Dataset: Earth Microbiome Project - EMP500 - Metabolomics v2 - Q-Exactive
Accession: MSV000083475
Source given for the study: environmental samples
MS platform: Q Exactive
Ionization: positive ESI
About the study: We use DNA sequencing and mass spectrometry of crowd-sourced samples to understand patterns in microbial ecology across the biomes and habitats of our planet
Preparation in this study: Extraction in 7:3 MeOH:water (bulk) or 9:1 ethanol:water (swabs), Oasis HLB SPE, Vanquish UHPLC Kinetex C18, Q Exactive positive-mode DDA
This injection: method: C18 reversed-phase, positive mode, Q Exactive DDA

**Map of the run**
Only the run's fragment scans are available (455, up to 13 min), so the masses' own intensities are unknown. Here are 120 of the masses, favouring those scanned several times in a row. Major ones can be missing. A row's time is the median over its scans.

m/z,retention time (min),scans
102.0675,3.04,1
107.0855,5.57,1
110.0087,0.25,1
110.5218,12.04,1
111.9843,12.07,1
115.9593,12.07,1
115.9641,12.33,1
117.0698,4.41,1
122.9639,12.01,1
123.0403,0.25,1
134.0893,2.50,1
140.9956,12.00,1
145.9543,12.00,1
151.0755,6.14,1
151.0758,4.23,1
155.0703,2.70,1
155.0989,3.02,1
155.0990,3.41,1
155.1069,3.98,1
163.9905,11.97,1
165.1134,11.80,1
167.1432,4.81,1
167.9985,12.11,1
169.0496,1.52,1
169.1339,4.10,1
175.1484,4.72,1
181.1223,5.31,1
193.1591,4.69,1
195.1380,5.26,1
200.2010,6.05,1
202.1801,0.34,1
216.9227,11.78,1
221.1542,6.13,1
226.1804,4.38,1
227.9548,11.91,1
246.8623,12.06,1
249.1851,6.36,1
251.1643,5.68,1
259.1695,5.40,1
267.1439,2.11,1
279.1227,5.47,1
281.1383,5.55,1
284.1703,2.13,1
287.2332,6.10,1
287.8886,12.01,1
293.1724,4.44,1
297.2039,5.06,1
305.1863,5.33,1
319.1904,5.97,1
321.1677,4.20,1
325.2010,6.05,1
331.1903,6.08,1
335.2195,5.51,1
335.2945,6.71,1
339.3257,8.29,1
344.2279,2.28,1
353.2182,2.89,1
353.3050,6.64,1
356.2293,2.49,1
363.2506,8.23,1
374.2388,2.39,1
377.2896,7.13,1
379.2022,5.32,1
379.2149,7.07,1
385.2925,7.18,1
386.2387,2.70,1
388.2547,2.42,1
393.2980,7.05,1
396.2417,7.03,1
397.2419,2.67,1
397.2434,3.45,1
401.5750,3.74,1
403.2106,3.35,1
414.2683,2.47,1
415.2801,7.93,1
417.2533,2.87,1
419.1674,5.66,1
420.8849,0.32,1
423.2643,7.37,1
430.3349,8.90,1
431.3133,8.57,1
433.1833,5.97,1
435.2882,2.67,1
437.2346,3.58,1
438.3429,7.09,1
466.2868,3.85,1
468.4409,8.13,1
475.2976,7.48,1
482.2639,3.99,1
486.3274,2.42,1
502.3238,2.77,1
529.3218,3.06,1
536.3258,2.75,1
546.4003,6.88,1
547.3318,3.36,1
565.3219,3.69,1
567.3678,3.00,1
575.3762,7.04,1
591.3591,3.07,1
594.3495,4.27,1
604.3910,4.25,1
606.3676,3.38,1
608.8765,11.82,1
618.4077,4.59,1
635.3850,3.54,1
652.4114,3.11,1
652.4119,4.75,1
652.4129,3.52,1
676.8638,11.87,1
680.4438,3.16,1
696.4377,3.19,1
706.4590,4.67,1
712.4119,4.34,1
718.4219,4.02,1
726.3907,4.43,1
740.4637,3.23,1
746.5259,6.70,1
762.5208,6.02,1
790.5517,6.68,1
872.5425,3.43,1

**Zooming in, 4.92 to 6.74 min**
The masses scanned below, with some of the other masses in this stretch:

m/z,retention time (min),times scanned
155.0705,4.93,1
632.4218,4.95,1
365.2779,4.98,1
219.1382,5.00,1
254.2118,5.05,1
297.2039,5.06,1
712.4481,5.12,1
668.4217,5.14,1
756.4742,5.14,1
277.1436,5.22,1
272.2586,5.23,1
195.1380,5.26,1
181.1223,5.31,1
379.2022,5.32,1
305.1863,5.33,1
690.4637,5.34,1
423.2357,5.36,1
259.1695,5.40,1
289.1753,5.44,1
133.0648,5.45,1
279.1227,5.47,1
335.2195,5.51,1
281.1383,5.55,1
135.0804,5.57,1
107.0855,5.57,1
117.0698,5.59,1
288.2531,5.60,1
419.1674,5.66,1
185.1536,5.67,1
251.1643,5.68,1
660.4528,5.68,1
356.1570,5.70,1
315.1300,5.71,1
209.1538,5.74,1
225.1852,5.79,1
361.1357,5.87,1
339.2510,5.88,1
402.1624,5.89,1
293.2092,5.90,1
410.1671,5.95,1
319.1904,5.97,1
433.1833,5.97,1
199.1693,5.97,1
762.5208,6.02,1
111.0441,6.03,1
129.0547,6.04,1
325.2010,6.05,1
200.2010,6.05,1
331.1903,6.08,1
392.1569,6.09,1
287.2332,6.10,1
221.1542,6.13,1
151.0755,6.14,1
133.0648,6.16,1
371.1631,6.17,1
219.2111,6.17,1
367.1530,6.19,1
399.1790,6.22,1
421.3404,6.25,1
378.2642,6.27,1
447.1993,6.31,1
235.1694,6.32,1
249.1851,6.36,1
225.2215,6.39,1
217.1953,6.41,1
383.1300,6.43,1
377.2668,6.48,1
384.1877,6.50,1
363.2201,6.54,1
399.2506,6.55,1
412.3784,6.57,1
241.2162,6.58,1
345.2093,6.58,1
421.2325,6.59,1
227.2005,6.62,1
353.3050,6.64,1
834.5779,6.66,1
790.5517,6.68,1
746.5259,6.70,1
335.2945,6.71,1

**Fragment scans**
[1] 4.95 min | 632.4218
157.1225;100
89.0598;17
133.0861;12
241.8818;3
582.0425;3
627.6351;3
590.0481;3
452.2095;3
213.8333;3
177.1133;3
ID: [M+NH4]+ of C29H58O13, probably CCCCCCC(=O)OCCOCCOCCOCCOCCOCCOCCOCCOCCOCCOCCO. Class: Fatty Acyls.
Peaks: 157.1225: C9H17O2+; 89.0598: C4H9O2+
Chance of each structure for C29H58O13 [M+NH4]+: CCCCCCC(=O)OCCOCCOCCOCCOCCOCCOCCOCCOCCOCCOCCO 76%; not listed 24%

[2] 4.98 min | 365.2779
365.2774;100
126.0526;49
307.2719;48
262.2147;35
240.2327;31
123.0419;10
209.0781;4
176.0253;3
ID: [M+Na]+ of C19H38N2O3: Lauramidopropyl betaine, CCCCCCCCCCCC(=O)NCCC[N+](C)(C)CC(=O)[O-], or an isomer much like it. Class: Carboxylic acids and derivatives.
Peaks: 365.2774: C19H38N2NaO3+ (precursor); 307.2719: C17H36N2NaO+; 262.2147: C15H29NNaO+; 240.2327: C15H30NO+; 126.0526: C4H9NNaO2+; 123.0419: C5H8NaO2+

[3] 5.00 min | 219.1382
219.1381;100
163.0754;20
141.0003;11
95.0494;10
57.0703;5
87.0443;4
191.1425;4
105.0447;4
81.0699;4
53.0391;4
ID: The ion is C14H19O2+.
Peaks: 219.1381: C14H19O2+ (precursor); 191.1425: C13H19O+; 163.0754: C10H11O2+; 95.0494: C6H7O+; 87.0443: C4H7O2+; 81.0699: C6H9+; 57.0703: C4H9+; 53.0391: C4H5+

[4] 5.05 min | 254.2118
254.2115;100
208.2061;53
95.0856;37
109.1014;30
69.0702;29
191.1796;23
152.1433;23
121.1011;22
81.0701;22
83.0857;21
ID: The ion is C15H28NO2+.
Peaks: 254.2115: C15H28NO2+ (precursor); 208.2061: C14H26N+; 191.1796: C14H23+; 152.1433: C10H18N+; 121.1011: C9H13+; 109.1014: C8H13+; 95.0856: C7H11+; 83.0857: C6H11+; 81.0701: C6H9+; 69.0702: C5H9+

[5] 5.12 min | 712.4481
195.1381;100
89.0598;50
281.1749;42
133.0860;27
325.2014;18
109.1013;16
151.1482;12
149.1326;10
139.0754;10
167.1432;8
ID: Ranked ion formulas (unconfirmed): C34H66NO14+ 0.52. Top candidate: [M+NH4]+ of C34H62O14. Under C34H66NO14+: assigned product ions: 325.2014 C18H29O5+, 281.1749 C16H25O4+, 195.1381 C12H19O2+, 167.1432 C11H19O+, 151.1482 C11H19+, 149.1326 C11H17+, 139.0754 C8H11O2+, 109.1013 C8H13+, 89.0598 C4H9O2+. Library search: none.

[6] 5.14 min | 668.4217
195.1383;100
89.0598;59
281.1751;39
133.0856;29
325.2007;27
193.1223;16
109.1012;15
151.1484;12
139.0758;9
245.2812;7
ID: Ion C32H62NO13+, likely [M+NH4]+ of C32H58O13; structure open.
Peaks: 325.2007: C18H29O5+; 281.1751: C16H25O4+; 195.1383: C12H19O2+; 193.1223: C12H17O2+; 151.1484: C11H19+; 139.0758: C8H11O2+; 109.1012: C8H13+; 89.0598: C4H9O2+

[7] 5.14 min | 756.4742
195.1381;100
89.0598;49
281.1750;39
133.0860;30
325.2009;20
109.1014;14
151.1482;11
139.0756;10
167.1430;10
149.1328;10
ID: Ranked ion formulas (unconfirmed): C36H70NO15+ 0.52. Top candidate: [M+NH4]+ of C36H66O15. Under C36H70NO15+: peaks explained: 325.2009 C18H29O5+, 281.1750 C16H25O4+, 195.1381 C12H19O2+, 167.1430 C11H19O+, 151.1482 C11H19+, 149.1328 C11H17+, 139.0756 C8H11O2+, 109.1014 C8H13+, 89.0598 C4H9O2+. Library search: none.

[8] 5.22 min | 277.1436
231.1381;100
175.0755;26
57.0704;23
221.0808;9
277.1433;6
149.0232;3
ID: Ion C16H21O4+, likely [M+H]+ of C16H20O4; structure open.
Peaks: 277.1433: C16H21O4+ (precursor); 231.1381: C15H19O2+; 221.0808: C12H13O4+; 175.0755: C11H11O2+; 57.0704: C4H9+

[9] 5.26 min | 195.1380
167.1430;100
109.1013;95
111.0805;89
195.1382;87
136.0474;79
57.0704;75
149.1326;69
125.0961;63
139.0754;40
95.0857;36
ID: The ion is C12H19O2+. May be an in-source fragment.
Peaks: 195.1382: C12H19O2+ (precursor); 167.1430: C11H19O+; 149.1326: C11H17+; 139.0754: C8H11O2+; 125.0961: C8H13O+; 111.0805: C7H11O+; 109.1013: C8H13+; 95.0857: C7H11+; 57.0704: C4H9+

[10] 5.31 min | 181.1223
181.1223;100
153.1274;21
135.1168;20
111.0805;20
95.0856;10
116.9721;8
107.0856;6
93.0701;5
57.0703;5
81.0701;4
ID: Ion C11H17O2+, likely [M+H]+ of C11H16O2; structure open.
Peaks: 181.1223: C11H17O2+ (precursor); 153.1274: C10H17O+; 135.1168: C10H15+; 111.0805: C7H11O+; 107.0856: C8H11+; 95.0856: C7H11+; 93.0701: C7H9+; 81.0701: C6H9+; 57.0703: C4H9+

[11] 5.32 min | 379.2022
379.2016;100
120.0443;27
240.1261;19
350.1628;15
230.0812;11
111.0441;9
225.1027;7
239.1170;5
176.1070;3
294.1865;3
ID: Tentative composition C23H27N2O3+. This ion alone may not settle the call.
Peaks: 379.2016: C23H27N2O3+ (precursor); 350.1628: C21H22N2O3+•; 294.1865: C20H24NO+; 240.1261: C15H16N2O+•; 239.1170: C15H15N2O+; 230.0812: C13H12NO3+; 225.1027: C14H13N2O+; 176.1070: C11H14NO+; 120.0443: C7H6NO+; 111.0441: C6H7O2+

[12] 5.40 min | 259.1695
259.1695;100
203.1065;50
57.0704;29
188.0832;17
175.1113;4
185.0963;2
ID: The ion is C17H23O2+.
Peaks: 259.1695: C17H23O2+ (precursor); 203.1065: C13H15O2+; 188.0832: C12H12O2+•; 175.1113: C12H15O+; 57.0704: C4H9+

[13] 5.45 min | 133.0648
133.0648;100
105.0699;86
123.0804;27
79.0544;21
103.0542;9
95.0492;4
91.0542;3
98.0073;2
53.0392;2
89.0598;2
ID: The ion is C9H9O+. Class: Benzene and substituted derivatives.
Peaks: 133.0648: C9H9O+ (precursor); 105.0699: C8H9+; 103.0542: C8H7+; 95.0492: C6H7O+; 79.0544: C6H7+

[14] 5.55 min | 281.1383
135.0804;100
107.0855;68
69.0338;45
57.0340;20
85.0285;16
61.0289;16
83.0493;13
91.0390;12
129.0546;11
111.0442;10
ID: The ion is C15H21O5+.
Peaks: 135.0804: C9H11O+; 129.0546: C6H9O3+; 111.0442: C6H7O2+; 107.0855: C8H11+; 91.0390: C3H7O3+; 85.0285: C4H5O2+; 83.0493: C5H7O+; 69.0338: C4H5O+; 61.0289: C2H5O2+; 57.0340: C3H5O+
Chance of each structure for C15H22O6 [M+H-H2O]+: Cc1ccc(C2OC(CO)C(O)C(C(O)CO)O2)cc1C 27%; Cc1ccc(C2OCC(O)C(C(O)C(O)CO)O2)cc1C 9%; Cc1ccc(C2OCC(O)C(C(O)C(O)CO)O2)c(C)c1 7%; not listed 57%

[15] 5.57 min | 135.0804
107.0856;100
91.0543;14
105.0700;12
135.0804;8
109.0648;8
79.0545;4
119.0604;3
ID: The ion is C9H11O+. Class: Benzene and substituted derivatives.
Peaks: 135.0804: C9H11O+ (precursor); 109.0648: C7H9O+; 107.0856: C8H11+; 105.0700: C8H9+; 91.0543: C7H7+; 79.0545: C6H7+

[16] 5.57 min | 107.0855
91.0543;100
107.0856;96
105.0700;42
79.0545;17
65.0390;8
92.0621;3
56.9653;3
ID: The ion is C8H11+.
Peaks: 107.0856: C8H11+ (precursor); 91.0543: C7H7+; 79.0545: C6H7+; 65.0390: C5H5+

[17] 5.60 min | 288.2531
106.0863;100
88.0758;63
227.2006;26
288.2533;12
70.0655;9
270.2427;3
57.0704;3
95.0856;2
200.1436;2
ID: C16H33NO3, seen as [M+H]+. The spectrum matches Lauryl diethanolamide, CCCCCCCCCCCC(=O)N(CCO)CCO (MSI level 2). Branching and double-bond position are not determined by this spectrum.
Peaks: 288.2533: C16H34NO3+ (precursor); 270.2427: C16H32NO2+; 227.2006: C14H27O2+; 106.0863: C4H12NO2+; 95.0856: C7H11+; 88.0758: C4H10NO+; 70.0655: C4H8N+; 57.0704: C4H9+

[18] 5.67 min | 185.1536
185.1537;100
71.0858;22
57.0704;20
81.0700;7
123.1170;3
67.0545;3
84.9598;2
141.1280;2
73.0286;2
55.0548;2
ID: The ion is C11H21O2+.
Peaks: 185.1537: C11H21O2+ (precursor); 141.1280: C9H17O+; 123.1170: C9H15+; 81.0700: C6H9+; 73.0286: C3H5O2+; 71.0858: C5H11+; 67.0545: C5H7+; 57.0704: C4H9+; 55.0548: C4H7+

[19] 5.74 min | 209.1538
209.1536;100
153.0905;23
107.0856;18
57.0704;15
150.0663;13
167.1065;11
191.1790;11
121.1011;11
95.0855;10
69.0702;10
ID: The ion is C13H21O2+.
Peaks: 209.1536: C13H21O2+ (precursor); 167.1065: C10H15O2+; 153.0905: C9H13O2+; 121.1011: C9H13+; 107.0856: C8H11+; 95.0855: C7H11+; 69.0702: C5H9+; 57.0704: C4H9+

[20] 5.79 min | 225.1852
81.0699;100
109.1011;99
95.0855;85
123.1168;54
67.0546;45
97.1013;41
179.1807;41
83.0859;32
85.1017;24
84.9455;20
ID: The ion is C14H25O2+.
Peaks: 123.1168: C9H15+; 109.1011: C8H13+; 97.1013: C7H13+; 95.0855: C7H11+; 85.1017: C6H13+; 83.0859: C6H11+; 81.0699: C6H9+; 67.0546: C5H7+

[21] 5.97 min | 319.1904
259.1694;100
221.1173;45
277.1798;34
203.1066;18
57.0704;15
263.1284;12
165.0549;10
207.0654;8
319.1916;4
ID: The ion is C19H27O4+.
Peaks: 319.1916: C19H27O4+ (precursor); 277.1798: C17H25O3+; 263.1284: C15H19O4+; 259.1694: C17H23O2+; 221.1173: C13H17O3+; 207.0654: C11H11O4+; 203.1066: C13H15O2+; 165.0549: C9H9O3+; 57.0704: C4H9+
Chance of each structure for C19H26O4 [M+H]+: 3-(4-acetyloxy-3,5-ditert-butylphenyl)prop-2-enoic acid, CC(=O)Oc1c(C(C)(C)C)cc(C=CC(=O)O)cc1C(C)(C)C 32%; acetyl 3-(3,5-ditert-butyl-4-hydroxyphenyl)prop-2-enoate, CC(=O)OC(=O)C=Cc1cc(C(C)(C)C)c(O)c(C(C)(C)C)c1 9%; CC(=O)C(=C(C)O)C1=C(C(C)(C)C)C(=O)C(=O)C(C(C)(C)C)=C1 8%; not listed 51%

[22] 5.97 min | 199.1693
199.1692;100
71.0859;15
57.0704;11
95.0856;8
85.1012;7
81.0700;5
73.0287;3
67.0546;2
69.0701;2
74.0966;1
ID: The ion is C12H23O2+.
Peaks: 199.1692: C12H23O2+ (precursor); 95.0856: C7H11+; 85.1012: C6H13+; 81.0700: C6H9+; 73.0287: C3H5O2+; 71.0859: C5H11+; 69.0701: C5H9+; 67.0546: C5H7+; 57.0704: C4H9+

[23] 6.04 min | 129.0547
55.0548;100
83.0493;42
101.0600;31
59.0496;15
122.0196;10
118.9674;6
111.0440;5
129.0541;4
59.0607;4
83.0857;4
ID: Ion C6H9O3+, likely [M+H]+ of C6H8O3; structure open. Class: Lactones.
Peaks: 129.0541: C6H9O3+ (precursor); 111.0440: C6H7O2+; 101.0600: C5H9O2+; 83.0493: C5H7O+; 59.0496: C3H7O+; 55.0548: C4H7+
Chance of each structure for C6H8O3 [M+H]+: Oxepane-2,7-dione, O=C1CCCCC(=O)O1 14%; not listed 86%

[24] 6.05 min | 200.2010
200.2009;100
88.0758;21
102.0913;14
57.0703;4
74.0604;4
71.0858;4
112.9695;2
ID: Ion C12H26NO+, likely [M+H]+ of C12H25NO; structure open. Class: Fatty Acyls.
Peaks: 200.2009: C12H26NO+ (precursor); 102.0913: C5H12NO+; 88.0758: C4H10NO+; 74.0604: C3H8NO+; 71.0858: C5H11+; 57.0703: C4H9+
Chance of each structure for C12H25NO [M+H]+: Dodecanamide, CCCCCCCCCCCC(N)=O 38%; N,N-Dimethyldecanamide, CCCCCCCCCC(=O)N(C)C 6%; not listed 56%

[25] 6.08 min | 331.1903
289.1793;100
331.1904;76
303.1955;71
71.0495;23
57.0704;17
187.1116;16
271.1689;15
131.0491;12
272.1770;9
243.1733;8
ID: The ion is C20H27O4+.
Peaks: 331.1904: C20H27O4+ (precursor); 303.1955: C19H27O3+; 289.1793: C18H25O3+; 271.1689: C18H23O2+; 243.1733: C17H23O+; 187.1116: C13H15O+; 131.0491: C9H7O+; 71.0495: C4H7O+; 57.0704: C4H9+

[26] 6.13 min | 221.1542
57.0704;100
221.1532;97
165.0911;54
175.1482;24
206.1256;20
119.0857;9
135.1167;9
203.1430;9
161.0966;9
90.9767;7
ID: The ion is C14H21O2+.
Peaks: 221.1532: C14H21O2+ (precursor); 203.1430: C14H19O+; 175.1482: C13H19+; 165.0911: C10H13O2+; 161.0966: C11H13O+; 135.1167: C10H15+; 119.0857: C9H11+; 57.0704: C4H9+

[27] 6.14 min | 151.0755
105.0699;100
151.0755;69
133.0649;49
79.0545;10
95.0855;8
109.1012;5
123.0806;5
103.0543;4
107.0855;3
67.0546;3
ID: Ion C9H11O2+, likely [M+H]+ of C9H10O2; structure open.
Peaks: 151.0755: C9H11O2+ (precursor); 133.0649: C9H9O+; 123.0806: C8H11O+; 105.0699: C8H9+; 95.0855: C7H11+; 79.0545: C6H7+

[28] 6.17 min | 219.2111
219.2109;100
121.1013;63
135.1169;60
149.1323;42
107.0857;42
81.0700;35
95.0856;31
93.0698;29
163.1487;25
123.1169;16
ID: The ion is C16H27+.
Peaks: 219.2109: C16H27+ (precursor); 163.1487: C12H19+; 149.1323: C11H17+; 135.1169: C10H15+; 123.1169: C9H15+; 121.1013: C9H13+; 107.0857: C8H11+; 95.0856: C7H11+; 93.0698: C7H9+; 81.0700: C6H9+

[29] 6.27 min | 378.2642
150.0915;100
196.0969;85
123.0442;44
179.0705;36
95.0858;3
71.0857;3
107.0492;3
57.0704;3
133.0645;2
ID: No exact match. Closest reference: N-Dodecanoyl-L-Tyrosine, CCCCCCCCCCCC(=O)NC(Cc1ccc(O)cc1)C(=O)O ([M+H]+ 364.2482), shifted by +14.0157 (+CH2). That gives C22H35NO4 ([M+H]+). Most simply one more CH2 (methylated form or homolog), position undetermined.
Peaks: 196.0969: C10H14NO3+; 179.0705: C10H11O3+; 150.0915: C9H12NO+; 133.0645: C9H9O+; 123.0442: C7H7O2+; 95.0858: C7H11+; 71.0857: C5H11+; 57.0704: C4H9+

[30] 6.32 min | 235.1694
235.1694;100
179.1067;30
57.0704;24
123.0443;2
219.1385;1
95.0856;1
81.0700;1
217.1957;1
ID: The ion is C15H23O2+.
Peaks: 235.1694: C15H23O2+ (precursor); 179.1067: C11H15O2+; 123.0443: C7H7O2+; 57.0704: C4H9+

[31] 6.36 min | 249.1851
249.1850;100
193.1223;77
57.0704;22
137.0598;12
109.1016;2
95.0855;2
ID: The ion is C16H25O2+.
Peaks: 249.1850: C16H25O2+ (precursor); 193.1223: C12H17O2+; 137.0598: C8H9O2+; 57.0704: C4H9+

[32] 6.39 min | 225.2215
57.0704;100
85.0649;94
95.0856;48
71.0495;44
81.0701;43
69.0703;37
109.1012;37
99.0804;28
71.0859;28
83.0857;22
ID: The ion is C15H29O+.
Peaks: 109.1012: C8H13+; 99.0804: C6H11O+; 95.0856: C7H11+; 85.0649: C5H9O+; 83.0857: C6H11+; 81.0701: C6H9+; 71.0859: C5H11+; 71.0495: C4H7O+; 69.0703: C5H9+; 57.0704: C4H9+

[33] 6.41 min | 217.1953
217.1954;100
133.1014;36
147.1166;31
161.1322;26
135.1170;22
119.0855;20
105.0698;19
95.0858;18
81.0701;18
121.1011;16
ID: The ion is C16H25+.
Peaks: 217.1954: C16H25+ (precursor); 161.1322: C12H17+; 147.1166: C11H15+; 135.1170: C10H15+; 121.1011: C9H13+; 119.0855: C9H11+; 105.0698: C8H9+; 95.0858: C7H11+; 81.0701: C6H9+

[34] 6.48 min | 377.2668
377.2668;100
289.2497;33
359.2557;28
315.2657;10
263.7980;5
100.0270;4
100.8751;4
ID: Ion C21H38NaO4+, likely [M+Na]+ of C21H38O4; structure open.
Peaks: 377.2668: C21H38NaO4+ (precursor); 359.2557: C21H36NaO3+; 315.2657: C20H36NaO+; 289.2497: C18H34NaO+
Chance of each structure for C21H38O4 [M+Na]+: Rioprostil, CCCCC(C)(O)CC=CC1C(O)CC(=O)C1CCCCCCCO 12%; CCCCC(CC)CC(C)=CC1(CC)CC(CC)C(CC(=O)O)OO1 6%; not listed 82%

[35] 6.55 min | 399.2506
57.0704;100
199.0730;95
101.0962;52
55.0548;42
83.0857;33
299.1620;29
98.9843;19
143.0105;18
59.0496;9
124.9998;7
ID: Tri(butoxyethyl)phosphate, CCCCOCCOP(=O)(OCCOCCCC)OCCOCCCC; C18H39O7P, [M+H]+. No standard was run.
Peaks: 299.1620: C12H28O6P+; 199.0730: C6H16O5P+; 143.0105: C2H8O5P+; 124.9998: C2H6O4P+; 101.0962: C6H13O+; 98.9843: H4O4P+; 83.0857: C6H11+; 59.0496: C3H7O+; 57.0704: C4H9+; 55.0548: C4H7+
Chance of each structure for C18H39O7P [M+H]+: Tri(butoxyethyl)phosphate, CCCCOCCOP(=O)(OCCOCCCC)OCCOCCCC 97%; not listed 3%

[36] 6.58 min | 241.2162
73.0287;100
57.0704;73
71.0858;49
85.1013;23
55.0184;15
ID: The ion is C15H29O2+.
Peaks: 85.1013: C6H13+; 73.0287: C3H5O2+; 71.0858: C5H11+; 57.0704: C4H9+; 55.0184: C3H3O+

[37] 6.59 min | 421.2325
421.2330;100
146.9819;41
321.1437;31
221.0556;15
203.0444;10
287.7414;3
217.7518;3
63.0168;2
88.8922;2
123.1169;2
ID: Appears at about the same time as scan 35, and together they fit one molecule, C18H39O7P, as [M+H]+ there and [M+Na]+ here. That would make the ion C18H39NaO7P+.
Peaks: 421.2330: C18H39NaO7P+ (precursor); 321.1437: C12H27NaO6P+; 221.0556: C6H15NaO5P+; 203.0444: C6H13NaO4P+; 146.9819: C2H5NaO4P+; 123.1169: C9H15+
Chance of each structure for C18H39O7P [M+Na]+: Tri(butoxyethyl)phosphate, CCCCOCCOP(=O)(OCCOCCCC)OCCOCCCC 17%; not listed 83%

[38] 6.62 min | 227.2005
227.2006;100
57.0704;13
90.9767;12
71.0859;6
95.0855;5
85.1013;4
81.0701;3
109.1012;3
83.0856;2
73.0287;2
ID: The ion is C14H27O2+. Class: Fatty Acyls.
Peaks: 227.2006: C14H27O2+ (precursor); 109.1012: C8H13+; 95.0855: C7H11+; 85.1013: C6H13+; 83.0856: C6H11+; 81.0701: C6H9+; 73.0287: C3H5O2+; 71.0859: C5H11+; 57.0704: C4H9+

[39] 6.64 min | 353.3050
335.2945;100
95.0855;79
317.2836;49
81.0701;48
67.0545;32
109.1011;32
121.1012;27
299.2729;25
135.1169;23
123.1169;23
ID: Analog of FA 22:1; mass difference +13.9793, +O -H2. Ion C22H41O3+, neutral C22H40O3. Most simply CH2 oxidized to a carbonyl, position undetermined. The formula is firmer than the structure.
Peaks: 335.2945: C22H39O2+; 317.2836: C22H37O+; 135.1169: C10H15+; 123.1169: C9H15+; 121.1012: C9H13+; 109.1011: C8H13+; 95.0855: C7H11+; 81.0701: C6H9+; 67.0545: C5H7+

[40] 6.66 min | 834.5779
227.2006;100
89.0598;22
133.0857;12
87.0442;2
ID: Likely CCCCCCCCCCCC(=O)OCCOCCOCCOCCOCCOCCOCCOCCOCCOCCOCCOCCOCCOCCO or a close isomer (C40H80O16, [M+NH4]+). Class: Fatty Acyls.
Peaks: 227.2006: C14H27O2+; 89.0598: C4H9O2+

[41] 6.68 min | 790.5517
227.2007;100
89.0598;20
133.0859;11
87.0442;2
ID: Likely CCCCCCCCCCCC(=O)OCCOCCOCCOCCOCCOCCOCCOCCOCCOCCOCCOCCOCCO or a close isomer (C38H76O15, [M+NH4]+). Class: Fatty Acyls.
Peaks: 227.2007: C14H27O2+; 89.0598: C4H9O2+

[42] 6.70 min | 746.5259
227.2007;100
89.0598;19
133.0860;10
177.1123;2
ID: Likely CCCCCCCCCCCC(=O)OCCOCCOCCOCCOCCOCCOCCOCCOCCOCCOCCOCCO or a close isomer (C36H72O14, [M+NH4]+). Class: Fatty Acyls.
Peaks: 227.2007: C14H27O2+; 89.0598: C4H9O2+

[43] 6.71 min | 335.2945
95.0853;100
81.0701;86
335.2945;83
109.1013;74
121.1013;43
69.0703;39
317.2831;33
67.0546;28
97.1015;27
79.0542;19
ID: The ion is C22H39O2+.
Peaks: 335.2945: C22H39O2+ (precursor); 317.2831: C22H37O+; 121.1013: C9H13+; 109.1013: C8H13+; 97.1015: C7H13+; 95.0853: C7H11+; 81.0701: C6H9+; 79.0542: C6H7+; 69.0703: C5H9+; 67.0546: C5H7+

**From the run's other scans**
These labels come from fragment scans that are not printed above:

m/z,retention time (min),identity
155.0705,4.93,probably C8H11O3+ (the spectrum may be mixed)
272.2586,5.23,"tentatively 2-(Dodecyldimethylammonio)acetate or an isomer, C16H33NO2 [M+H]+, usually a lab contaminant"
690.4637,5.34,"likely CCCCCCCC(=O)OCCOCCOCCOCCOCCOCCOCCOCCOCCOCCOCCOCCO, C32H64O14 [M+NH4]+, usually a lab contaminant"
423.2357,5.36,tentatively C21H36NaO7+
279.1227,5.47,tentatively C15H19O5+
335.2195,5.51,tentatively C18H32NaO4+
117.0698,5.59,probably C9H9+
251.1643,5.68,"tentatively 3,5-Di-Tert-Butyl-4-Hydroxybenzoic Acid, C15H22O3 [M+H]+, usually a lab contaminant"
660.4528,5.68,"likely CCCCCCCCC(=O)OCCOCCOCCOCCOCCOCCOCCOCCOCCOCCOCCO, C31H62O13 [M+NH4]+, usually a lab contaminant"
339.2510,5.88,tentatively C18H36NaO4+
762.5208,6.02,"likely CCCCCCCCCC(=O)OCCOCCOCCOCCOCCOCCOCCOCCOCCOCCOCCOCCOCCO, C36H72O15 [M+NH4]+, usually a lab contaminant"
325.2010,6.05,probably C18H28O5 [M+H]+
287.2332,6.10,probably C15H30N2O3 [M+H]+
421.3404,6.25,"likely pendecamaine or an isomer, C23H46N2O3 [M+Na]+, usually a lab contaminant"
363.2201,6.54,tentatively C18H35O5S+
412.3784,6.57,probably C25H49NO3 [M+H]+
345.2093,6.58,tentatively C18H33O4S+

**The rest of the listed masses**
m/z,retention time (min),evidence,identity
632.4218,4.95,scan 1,"likely CCCCCCC(=O)OCCOCCOCCOCCOCCOCCOCCOCCOCCOCCOCCO, C29H58O13 [M+NH4]+, usually a lab contaminant"
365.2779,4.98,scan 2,"Lauramidopropyl betaine or an isomer, C19H38N2O3 [M+Na]+, usually a lab contaminant"
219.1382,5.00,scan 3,C14H19O2+
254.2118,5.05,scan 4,C15H28NO2+
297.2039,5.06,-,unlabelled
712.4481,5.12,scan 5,unlabelled
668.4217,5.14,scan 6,probably C32H58O13 [M+NH4]+
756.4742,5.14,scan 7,unlabelled
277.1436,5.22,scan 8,probably C16H20O4 [M+H]+
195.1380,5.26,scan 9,C12H19O2+
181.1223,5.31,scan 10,probably C11H16O2 [M+H]+
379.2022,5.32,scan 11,tentatively C23H27N2O3+
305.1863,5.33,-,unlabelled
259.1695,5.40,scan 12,C17H23O2+
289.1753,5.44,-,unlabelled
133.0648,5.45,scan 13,C9H9O+
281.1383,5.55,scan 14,C15H21O5+
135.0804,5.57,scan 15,C9H11O+
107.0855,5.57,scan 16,C8H11+
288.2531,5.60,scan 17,"putatively Lauryl diethanolamide or an isomer, C16H33NO3 [M+H]+, usually a lab contaminant"
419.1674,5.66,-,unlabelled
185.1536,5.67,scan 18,C11H21O2+
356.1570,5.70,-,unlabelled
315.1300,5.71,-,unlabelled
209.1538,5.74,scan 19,C13H21O2+
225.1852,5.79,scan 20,C14H25O2+
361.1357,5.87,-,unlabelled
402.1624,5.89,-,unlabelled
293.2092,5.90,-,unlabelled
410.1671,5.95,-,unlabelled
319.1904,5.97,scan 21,C19H27O4+
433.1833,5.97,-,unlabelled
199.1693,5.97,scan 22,C12H23O2+
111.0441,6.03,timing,probably [M+H-H2O]+ of the molecule that gives 129.0547 (C6H8O3)
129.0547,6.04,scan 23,probably C6H8O3 [M+H]+
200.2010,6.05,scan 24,probably C12H25NO [M+H]+
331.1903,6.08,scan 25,C20H27O4+
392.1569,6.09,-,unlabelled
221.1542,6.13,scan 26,C14H21O2+
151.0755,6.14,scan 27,probably C9H10O2 [M+H]+
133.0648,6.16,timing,probably [M+H-H2O]+ of the molecule that gives 151.0755 (C9H10O2)
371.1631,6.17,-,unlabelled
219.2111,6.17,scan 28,C16H27+
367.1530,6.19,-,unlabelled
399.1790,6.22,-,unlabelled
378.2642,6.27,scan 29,probably C22H35NO4 [M+H]+
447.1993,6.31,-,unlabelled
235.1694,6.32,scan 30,C15H23O2+
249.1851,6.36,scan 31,C16H25O2+
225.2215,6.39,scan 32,C15H29O+
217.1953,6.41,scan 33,C16H25+
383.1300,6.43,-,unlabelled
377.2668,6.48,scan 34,probably C21H38O4 [M+Na]+
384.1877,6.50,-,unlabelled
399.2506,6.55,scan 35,"Tri(butoxyethyl)phosphate, C18H39O7P [M+H]+, usually a lab contaminant"
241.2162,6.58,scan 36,C15H29O2+
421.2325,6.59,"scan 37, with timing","probably [M+Na]+ of the molecule that gives 399.2506 (Tri(butoxyethyl)phosphate), usually a lab contaminant"
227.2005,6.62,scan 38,C14H27O2+
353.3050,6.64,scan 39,C22H41O3+
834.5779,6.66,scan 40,"likely CCCCCCCCCCCC(=O)OCCOCCOCCOCCOCCOCCOCCOCCOCCOCCOCCOCCOCCOCCO or an isomer, C40H80O16 [M+NH4]+, usually a lab contaminant"
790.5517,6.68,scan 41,"likely CCCCCCCCCCCC(=O)OCCOCCOCCOCCOCCOCCOCCOCCOCCOCCOCCOCCOCCO or an isomer, C38H76O15 [M+NH4]+, usually a lab contaminant"
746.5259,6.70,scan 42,"likely CCCCCCCCCCCC(=O)OCCOCCOCCOCCOCCOCCOCCOCCOCCOCCOCCOCCO or an isomer, C36H72O14 [M+NH4]+, usually a lab contaminant"
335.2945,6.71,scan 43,C22H39O2+

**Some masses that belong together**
- At 6.04 min, 2 masses probably come from one molecule, C6H8O3: 129.0547 [M+H]+ and 111.0441 [M+H-H2O]+.
- At 6.14 min, 2 masses probably come from one molecule, C9H10O2: 151.0755 [M+H]+ and 133.0648 [M+H-H2O]+.
- At 6.55 min, 2 masses probably come from one molecule, Tri(butoxyethyl)phosphate (C18H39O7P), usually a lab contaminant: 399.2506 [M+H]+ and 421.2325 [M+Na]+.